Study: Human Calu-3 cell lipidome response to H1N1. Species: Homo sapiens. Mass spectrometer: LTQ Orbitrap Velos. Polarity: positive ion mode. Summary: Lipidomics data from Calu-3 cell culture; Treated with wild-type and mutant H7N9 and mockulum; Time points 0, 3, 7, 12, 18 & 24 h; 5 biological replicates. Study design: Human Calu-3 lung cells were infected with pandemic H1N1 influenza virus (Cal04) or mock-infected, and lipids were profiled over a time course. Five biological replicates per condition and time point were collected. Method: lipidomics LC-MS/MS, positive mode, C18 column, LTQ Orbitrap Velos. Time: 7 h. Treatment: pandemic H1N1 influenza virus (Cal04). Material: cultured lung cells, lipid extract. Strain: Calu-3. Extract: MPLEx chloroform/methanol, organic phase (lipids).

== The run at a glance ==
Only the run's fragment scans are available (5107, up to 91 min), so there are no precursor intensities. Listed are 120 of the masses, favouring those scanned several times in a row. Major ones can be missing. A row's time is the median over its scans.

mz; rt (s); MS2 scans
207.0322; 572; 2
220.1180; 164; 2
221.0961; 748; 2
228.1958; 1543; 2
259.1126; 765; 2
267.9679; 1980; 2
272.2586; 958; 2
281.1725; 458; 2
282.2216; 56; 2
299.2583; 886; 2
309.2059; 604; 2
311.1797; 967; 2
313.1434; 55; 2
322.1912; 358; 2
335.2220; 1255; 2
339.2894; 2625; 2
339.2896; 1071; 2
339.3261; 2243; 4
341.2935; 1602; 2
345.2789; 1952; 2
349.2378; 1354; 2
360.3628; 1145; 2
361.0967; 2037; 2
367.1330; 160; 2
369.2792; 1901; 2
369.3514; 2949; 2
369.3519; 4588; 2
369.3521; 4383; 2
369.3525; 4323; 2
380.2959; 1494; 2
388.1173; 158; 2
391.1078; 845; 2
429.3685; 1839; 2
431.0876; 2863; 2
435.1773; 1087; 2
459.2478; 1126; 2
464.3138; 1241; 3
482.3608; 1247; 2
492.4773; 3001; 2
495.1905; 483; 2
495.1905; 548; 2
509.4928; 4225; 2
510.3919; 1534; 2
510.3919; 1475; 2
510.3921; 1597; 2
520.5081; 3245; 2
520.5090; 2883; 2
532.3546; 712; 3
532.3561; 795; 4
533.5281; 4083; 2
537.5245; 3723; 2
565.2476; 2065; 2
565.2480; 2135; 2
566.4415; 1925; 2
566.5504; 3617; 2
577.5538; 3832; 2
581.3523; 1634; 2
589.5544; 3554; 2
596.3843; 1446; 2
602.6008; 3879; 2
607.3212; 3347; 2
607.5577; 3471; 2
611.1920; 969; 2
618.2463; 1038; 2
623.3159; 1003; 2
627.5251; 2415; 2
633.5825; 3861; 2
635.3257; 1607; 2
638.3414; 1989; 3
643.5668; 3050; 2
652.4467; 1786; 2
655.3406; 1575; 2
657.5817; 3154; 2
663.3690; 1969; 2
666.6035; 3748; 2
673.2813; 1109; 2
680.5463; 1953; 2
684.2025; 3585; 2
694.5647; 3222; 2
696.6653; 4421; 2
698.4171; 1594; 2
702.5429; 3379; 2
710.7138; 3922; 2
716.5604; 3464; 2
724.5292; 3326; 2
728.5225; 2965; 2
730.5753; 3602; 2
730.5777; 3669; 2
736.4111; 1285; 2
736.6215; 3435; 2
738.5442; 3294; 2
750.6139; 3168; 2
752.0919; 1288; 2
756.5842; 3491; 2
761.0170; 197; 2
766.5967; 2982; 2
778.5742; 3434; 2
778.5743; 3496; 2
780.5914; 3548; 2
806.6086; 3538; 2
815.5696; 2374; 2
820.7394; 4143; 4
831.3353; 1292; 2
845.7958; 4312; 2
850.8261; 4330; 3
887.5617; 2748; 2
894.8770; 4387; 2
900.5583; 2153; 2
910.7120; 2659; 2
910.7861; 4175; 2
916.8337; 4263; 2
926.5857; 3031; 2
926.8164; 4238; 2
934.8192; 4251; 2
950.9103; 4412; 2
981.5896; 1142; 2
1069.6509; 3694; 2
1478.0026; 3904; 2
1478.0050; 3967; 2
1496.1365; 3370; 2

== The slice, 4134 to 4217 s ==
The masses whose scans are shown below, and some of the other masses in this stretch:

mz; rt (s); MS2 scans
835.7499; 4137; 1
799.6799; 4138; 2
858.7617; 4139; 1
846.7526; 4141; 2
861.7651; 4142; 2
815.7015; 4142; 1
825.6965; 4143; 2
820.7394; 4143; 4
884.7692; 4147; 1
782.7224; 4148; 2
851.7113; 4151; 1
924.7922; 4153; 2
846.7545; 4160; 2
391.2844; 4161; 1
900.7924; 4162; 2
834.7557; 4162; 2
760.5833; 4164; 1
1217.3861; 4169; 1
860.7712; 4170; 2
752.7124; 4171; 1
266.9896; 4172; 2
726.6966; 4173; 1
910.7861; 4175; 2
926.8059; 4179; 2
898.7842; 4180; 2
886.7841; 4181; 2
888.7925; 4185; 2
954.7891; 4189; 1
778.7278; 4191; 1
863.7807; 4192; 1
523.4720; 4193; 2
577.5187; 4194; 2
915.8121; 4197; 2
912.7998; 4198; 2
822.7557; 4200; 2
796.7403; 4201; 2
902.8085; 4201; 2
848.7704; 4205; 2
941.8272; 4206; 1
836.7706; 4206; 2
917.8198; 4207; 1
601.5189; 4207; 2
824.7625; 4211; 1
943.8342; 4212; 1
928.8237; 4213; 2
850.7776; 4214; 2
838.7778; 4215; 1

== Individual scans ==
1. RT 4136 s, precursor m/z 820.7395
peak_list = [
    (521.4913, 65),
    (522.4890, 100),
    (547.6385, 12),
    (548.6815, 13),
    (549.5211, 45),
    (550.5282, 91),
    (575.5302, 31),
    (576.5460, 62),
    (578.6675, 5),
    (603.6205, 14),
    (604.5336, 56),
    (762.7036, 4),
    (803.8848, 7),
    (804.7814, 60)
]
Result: Best ion formula, uncertain: C51H98NO6+.

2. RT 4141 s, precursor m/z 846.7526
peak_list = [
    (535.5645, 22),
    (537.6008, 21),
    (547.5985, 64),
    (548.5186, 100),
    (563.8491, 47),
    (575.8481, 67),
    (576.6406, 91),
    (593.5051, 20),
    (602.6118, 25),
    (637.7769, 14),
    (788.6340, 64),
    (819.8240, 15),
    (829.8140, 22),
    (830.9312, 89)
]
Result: Composition C53H100NO6+; not identified further. A better scan would help confirm this.

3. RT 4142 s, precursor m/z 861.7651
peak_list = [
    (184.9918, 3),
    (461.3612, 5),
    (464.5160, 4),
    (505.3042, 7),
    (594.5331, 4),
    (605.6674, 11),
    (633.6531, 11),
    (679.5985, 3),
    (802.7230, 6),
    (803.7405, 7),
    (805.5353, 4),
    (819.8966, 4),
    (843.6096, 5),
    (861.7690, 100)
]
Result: Best ion formula, uncertain: C53H101N2O6+. Another ion of the same compound would help confirm this.

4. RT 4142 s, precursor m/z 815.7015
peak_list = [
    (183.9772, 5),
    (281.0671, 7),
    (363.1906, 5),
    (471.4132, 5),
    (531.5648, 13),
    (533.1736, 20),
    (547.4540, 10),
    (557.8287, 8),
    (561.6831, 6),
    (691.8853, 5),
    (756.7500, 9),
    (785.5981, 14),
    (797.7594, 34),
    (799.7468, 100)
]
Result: Best ion formula, uncertain: C47H96N2O6P+. Some main peaks are unassigned, so the spectrum may be mixed.

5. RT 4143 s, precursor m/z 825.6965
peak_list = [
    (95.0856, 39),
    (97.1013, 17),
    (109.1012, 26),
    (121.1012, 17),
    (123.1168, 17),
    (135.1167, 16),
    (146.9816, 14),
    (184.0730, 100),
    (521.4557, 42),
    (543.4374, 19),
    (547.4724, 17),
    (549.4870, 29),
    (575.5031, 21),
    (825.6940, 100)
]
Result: Fragments with one fitting formula: 135.1167 C10H15+, 123.1168 C9H15+, 121.1012 C9H13+, 109.1012 C8H13+, 97.1013 C7H13+, 95.0856 C7H11+. No formula scored well. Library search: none.

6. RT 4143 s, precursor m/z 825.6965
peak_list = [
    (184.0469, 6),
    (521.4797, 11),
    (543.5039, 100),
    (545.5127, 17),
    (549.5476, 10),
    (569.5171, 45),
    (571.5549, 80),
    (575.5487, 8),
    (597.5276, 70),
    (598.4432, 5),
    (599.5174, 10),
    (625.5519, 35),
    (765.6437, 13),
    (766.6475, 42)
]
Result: Best ion formula, uncertain: C51H94NaO6+. A better scan would help confirm this.

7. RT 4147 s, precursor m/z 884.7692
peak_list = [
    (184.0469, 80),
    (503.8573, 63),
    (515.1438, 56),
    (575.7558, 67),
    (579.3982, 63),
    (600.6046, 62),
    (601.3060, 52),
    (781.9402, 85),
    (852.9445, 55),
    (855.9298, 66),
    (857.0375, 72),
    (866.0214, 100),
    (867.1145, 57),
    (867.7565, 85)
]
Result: Best ion formula, uncertain: C56H102NO6+.

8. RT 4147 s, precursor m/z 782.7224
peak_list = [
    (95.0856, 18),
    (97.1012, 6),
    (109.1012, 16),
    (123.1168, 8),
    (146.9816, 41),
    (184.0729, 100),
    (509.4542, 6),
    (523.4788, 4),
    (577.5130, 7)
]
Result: Fragments with one fitting formula: 123.1168 C9H15+, 109.1012 C8H13+, 97.1012 C7H13+, 95.0856 C7H11+. No formula scored well. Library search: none.

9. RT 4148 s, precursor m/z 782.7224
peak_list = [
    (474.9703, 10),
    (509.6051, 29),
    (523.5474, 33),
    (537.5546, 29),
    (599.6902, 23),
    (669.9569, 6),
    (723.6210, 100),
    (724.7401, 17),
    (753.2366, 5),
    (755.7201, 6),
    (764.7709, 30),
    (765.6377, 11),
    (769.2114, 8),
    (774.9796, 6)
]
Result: Best ion formula, uncertain: C48H96NO6+.

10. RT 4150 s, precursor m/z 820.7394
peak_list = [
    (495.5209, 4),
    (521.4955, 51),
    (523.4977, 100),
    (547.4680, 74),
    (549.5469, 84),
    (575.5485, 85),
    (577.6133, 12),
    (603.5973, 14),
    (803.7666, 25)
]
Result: Composition C51H98NO6+; not identified further.

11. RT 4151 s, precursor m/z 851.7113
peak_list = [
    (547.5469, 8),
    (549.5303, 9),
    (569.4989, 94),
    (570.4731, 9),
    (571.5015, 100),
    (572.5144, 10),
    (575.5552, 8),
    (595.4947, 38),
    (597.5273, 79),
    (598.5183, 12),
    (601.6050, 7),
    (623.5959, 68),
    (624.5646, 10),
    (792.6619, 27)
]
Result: Composition C53H96NaO6+; not identified further. A better scan would help confirm this.

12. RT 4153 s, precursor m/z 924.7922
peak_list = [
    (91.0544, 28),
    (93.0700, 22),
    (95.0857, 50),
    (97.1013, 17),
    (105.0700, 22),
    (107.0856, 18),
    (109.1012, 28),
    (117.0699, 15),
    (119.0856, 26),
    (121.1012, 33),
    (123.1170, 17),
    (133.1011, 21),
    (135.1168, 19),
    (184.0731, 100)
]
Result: Fragments with one fitting formula: 135.1168 C10H15+, 133.1011 C10H13+, 123.1170 C9H15+, 121.1012 C9H13+, 119.0856 C9H11+, 117.0699 C9H9+, 109.1012 C8H13+, 107.0856 C8H11+, 105.0700 C8H9+, 97.1013 C7H13+, 95.0857 C7H11+, 93.0700 C7H9+, 91.0544 C7H7+. No formula scored well. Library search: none.

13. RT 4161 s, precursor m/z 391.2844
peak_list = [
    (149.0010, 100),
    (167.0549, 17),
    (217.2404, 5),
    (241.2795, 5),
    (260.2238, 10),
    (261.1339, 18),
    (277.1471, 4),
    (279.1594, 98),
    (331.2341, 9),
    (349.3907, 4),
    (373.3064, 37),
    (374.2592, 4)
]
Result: Best ion formula, uncertain: C24H39O4+. Some main peaks are unassigned, so the spectrum may be mixed.

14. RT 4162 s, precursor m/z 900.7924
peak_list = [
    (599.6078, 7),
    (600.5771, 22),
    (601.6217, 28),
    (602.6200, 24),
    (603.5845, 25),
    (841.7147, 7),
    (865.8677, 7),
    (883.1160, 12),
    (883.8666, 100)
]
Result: Best ion formula, uncertain: C57H104NO6+. The selected precursor is its M+2 isotope peak.

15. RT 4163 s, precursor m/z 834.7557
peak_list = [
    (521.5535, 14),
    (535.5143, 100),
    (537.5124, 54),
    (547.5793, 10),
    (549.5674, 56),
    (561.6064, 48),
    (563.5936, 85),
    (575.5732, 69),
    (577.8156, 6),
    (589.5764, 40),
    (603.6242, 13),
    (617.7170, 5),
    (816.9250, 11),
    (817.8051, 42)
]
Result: Best ion formula, uncertain: C52H100NO6+.

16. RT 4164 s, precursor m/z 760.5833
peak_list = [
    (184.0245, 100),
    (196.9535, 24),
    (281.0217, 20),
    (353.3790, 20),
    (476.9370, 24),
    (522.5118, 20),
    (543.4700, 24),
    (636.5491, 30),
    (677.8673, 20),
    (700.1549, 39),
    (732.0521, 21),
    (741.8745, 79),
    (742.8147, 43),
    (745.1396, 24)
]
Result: A weak lead: PC 34:1, C42H82NO8P, [M+H]+.

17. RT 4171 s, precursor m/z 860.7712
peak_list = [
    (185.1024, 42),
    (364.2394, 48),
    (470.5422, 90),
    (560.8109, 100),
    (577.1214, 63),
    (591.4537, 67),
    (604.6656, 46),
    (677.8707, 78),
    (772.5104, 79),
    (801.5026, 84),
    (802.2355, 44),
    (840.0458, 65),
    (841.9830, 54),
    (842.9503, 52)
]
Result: Best ion formula, uncertain: C54H102NO6+.

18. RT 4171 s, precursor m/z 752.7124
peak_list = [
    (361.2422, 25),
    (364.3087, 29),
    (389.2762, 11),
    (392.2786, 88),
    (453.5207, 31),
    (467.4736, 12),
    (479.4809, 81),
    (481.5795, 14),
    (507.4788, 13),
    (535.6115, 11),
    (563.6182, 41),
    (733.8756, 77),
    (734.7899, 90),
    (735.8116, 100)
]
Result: Best ion formula, uncertain: C47H94NO5+.

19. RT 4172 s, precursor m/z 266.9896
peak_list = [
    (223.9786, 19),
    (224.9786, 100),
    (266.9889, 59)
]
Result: Reads as inorganic or metal-containing ion. Estimated probability 0.80.

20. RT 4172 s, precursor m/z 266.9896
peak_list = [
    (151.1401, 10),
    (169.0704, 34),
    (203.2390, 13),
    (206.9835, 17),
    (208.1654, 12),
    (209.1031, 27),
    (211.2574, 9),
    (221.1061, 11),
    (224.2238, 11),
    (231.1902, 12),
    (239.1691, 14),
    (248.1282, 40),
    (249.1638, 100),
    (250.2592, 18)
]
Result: Reads as inorganic or metal-containing ion. A better scan would help confirm this. Estimated probability 0.78.

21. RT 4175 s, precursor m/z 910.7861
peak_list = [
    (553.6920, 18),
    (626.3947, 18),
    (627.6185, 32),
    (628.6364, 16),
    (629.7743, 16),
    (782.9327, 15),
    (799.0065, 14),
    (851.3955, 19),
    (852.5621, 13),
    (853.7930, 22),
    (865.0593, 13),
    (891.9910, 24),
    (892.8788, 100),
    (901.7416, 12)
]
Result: Best ion formula, uncertain: C58H104NO6+.

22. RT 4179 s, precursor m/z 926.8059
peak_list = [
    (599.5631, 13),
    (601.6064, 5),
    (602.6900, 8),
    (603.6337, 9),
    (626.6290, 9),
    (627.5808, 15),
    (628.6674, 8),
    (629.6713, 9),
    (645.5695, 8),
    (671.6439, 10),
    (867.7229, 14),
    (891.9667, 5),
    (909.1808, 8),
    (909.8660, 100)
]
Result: Best ion formula, uncertain: C59H106NO6+. The selected precursor is its M+2 isotope peak.

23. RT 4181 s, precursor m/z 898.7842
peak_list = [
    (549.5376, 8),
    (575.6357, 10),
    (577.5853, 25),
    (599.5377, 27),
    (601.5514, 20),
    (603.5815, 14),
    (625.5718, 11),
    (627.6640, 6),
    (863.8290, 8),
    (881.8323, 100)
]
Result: Best ion formula, uncertain: C57H104NO6+. Some main peaks are unassigned, so the spectrum may be mixed.

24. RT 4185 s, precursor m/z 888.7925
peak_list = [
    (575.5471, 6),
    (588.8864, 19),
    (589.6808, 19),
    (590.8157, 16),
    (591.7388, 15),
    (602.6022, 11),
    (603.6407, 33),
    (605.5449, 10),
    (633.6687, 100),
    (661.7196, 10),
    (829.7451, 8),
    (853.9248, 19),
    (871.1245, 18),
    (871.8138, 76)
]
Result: Best ion formula, uncertain: C56H104NO6+. The selected precursor is its M+2 isotope peak.

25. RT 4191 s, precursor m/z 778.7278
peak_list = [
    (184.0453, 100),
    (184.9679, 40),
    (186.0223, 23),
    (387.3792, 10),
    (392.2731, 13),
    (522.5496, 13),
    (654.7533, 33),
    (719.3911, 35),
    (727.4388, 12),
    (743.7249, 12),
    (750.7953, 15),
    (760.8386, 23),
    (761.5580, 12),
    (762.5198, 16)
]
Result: Best ion formula, uncertain: C49H96NO5+. Another ion of the same compound would help confirm this.

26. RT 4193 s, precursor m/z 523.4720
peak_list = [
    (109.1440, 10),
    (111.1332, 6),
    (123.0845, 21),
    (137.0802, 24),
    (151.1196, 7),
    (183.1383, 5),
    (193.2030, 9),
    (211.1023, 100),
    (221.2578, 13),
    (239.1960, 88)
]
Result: Composition C33H63O4+; not identified further. A better scan would help confirm this.

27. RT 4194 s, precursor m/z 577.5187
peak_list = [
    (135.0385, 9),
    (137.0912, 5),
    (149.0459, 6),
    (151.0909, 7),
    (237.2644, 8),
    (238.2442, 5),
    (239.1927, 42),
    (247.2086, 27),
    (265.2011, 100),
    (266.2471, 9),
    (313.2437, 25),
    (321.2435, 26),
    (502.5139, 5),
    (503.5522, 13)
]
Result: Composition C37H69O4+; not identified further. A better scan would help confirm this.

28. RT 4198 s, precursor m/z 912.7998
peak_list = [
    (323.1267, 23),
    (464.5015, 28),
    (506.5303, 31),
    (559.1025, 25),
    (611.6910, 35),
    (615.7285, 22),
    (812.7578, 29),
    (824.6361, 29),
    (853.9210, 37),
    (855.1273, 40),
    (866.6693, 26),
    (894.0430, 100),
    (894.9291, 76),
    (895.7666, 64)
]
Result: Best ion formula, uncertain: C58H106NO6+.

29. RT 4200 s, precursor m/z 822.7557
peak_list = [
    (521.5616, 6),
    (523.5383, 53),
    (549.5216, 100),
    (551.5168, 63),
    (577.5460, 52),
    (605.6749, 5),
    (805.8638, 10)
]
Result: Likely formula C51H96O6 ([M+NH4]+, ion C51H100NO6+).

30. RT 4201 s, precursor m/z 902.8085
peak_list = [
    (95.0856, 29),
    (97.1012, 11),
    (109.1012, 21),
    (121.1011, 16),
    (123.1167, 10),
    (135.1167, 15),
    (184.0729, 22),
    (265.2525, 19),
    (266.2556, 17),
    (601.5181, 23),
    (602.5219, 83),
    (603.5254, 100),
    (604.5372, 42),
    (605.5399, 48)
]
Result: Fragments with one fitting formula: 135.1167 C10H15+, 123.1167 C9H15+, 121.1011 C9H13+, 109.1012 C8H13+, 97.1012 C7H13+, 95.0856 C7H11+. No formula scored well. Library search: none.

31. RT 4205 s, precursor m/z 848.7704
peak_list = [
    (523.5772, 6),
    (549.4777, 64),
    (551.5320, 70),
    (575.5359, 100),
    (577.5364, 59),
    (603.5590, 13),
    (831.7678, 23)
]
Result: Best ion formula, uncertain: C53H102NO6+.

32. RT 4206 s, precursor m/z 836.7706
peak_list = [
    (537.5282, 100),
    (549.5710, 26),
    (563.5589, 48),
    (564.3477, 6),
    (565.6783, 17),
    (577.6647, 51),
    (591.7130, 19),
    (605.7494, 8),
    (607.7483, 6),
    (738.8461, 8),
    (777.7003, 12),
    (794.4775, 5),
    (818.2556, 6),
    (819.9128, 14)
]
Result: Best ion formula, uncertain: C52H102NO6+.

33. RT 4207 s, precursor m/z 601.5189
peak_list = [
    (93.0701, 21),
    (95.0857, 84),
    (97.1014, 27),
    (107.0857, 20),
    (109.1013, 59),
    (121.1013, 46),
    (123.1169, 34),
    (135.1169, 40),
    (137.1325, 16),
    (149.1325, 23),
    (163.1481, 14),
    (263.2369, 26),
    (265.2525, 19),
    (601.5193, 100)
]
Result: Likely formula C39H70O5 ([M+H-H2O]+, ion C39H69O4+). Estimated probability 0.85.
Annotated peaks: 601.5193 = C39H69O4+ (precursor) | 265.2525 = C18H33O+ | 263.2369 = C18H31O+ | 163.1481 = C12H19+ | 149.1325 = C11H17+ | 137.1325 = C10H17+ | 135.1169 = C10H15+ | 123.1169 = C9H15+ | 121.1013 = C9H13+ | 109.1013 = C8H13+ | 107.0857 = C8H11+ | 97.1014 = C7H13+ | 95.0857 = C7H11+ | 93.0701 = C7H9+

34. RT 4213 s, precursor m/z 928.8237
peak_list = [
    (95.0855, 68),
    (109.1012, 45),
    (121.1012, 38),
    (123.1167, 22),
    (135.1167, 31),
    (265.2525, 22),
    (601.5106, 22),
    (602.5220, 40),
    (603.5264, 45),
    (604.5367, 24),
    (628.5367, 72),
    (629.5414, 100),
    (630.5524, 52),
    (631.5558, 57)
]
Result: Best ion formula, uncertain: C59H108NO6+. The selected precursor is its M+2 isotope peak. Estimated probability 0.83.

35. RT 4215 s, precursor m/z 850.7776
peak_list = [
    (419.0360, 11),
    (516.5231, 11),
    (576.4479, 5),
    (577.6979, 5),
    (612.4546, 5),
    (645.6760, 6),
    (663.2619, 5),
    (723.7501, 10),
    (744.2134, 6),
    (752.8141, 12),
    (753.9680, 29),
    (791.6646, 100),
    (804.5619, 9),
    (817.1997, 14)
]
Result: Best ion formula, uncertain: C53H102NO6+. The selected precursor is its M+2 isotope peak.

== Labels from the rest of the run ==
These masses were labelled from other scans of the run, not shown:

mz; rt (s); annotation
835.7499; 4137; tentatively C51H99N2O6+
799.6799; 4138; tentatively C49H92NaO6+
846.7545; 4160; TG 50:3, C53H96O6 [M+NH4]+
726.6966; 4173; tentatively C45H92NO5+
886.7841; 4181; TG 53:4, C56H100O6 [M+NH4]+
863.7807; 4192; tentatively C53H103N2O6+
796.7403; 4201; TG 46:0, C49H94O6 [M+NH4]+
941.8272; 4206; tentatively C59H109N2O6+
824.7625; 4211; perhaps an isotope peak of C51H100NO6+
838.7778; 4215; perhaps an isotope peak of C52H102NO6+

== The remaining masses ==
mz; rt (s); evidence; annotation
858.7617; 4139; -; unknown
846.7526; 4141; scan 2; probably C53H100NO6+
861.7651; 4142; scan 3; tentatively C53H101N2O6+
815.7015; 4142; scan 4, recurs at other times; tentatively C47H96N2O6P+ (the spectrum may be mixed) (perhaps background, or a peak's tail)
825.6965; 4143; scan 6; tentatively C51H94NaO6+
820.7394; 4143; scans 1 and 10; tentatively C51H98NO6+
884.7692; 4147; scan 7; tentatively C56H102NO6+
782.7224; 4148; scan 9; tentatively C48H96NO6+
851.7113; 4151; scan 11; probably C53H96NaO6+
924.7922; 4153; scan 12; unknown
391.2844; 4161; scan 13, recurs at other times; tentatively C24H39O4+ (the spectrum may be mixed) (perhaps background, or a peak's tail)
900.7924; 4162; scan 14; perhaps an isotope peak of C57H104NO6+
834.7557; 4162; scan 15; tentatively C52H100NO6+
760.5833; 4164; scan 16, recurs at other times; tentatively PC 34:1, C42H82NO8P [M+H]+ (perhaps background, or a peak's tail)
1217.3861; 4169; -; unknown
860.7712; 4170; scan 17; tentatively C54H102NO6+
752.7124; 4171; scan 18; tentatively C47H94NO5+
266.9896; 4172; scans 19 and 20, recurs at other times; probably an inorganic or metal-containing ion (perhaps background, or a peak's tail)
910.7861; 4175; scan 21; tentatively C58H104NO6+
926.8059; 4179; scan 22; perhaps an isotope peak of C59H106NO6+
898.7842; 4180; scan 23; tentatively C57H104NO6+ (the spectrum may be mixed)
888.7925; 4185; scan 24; perhaps an isotope peak of C56H104NO6+
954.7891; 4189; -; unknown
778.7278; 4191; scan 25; tentatively C49H96NO5+
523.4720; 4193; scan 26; probably C33H63O4+
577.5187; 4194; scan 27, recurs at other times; probably C37H69O4+ (perhaps background, or a peak's tail)
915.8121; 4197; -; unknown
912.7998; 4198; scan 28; tentatively C58H106NO6+
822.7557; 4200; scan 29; probably C51H96O6 [M+NH4]+
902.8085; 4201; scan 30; unknown
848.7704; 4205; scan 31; tentatively C53H102NO6+
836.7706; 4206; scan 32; tentatively C52H102NO6+
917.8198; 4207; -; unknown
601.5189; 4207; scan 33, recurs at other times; probably C39H70O5 [M+H-H2O]+ (perhaps background, or a peak's tail)
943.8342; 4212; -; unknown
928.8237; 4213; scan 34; perhaps an isotope peak of C59H108NO6+
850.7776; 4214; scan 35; perhaps an isotope peak of C53H102NO6+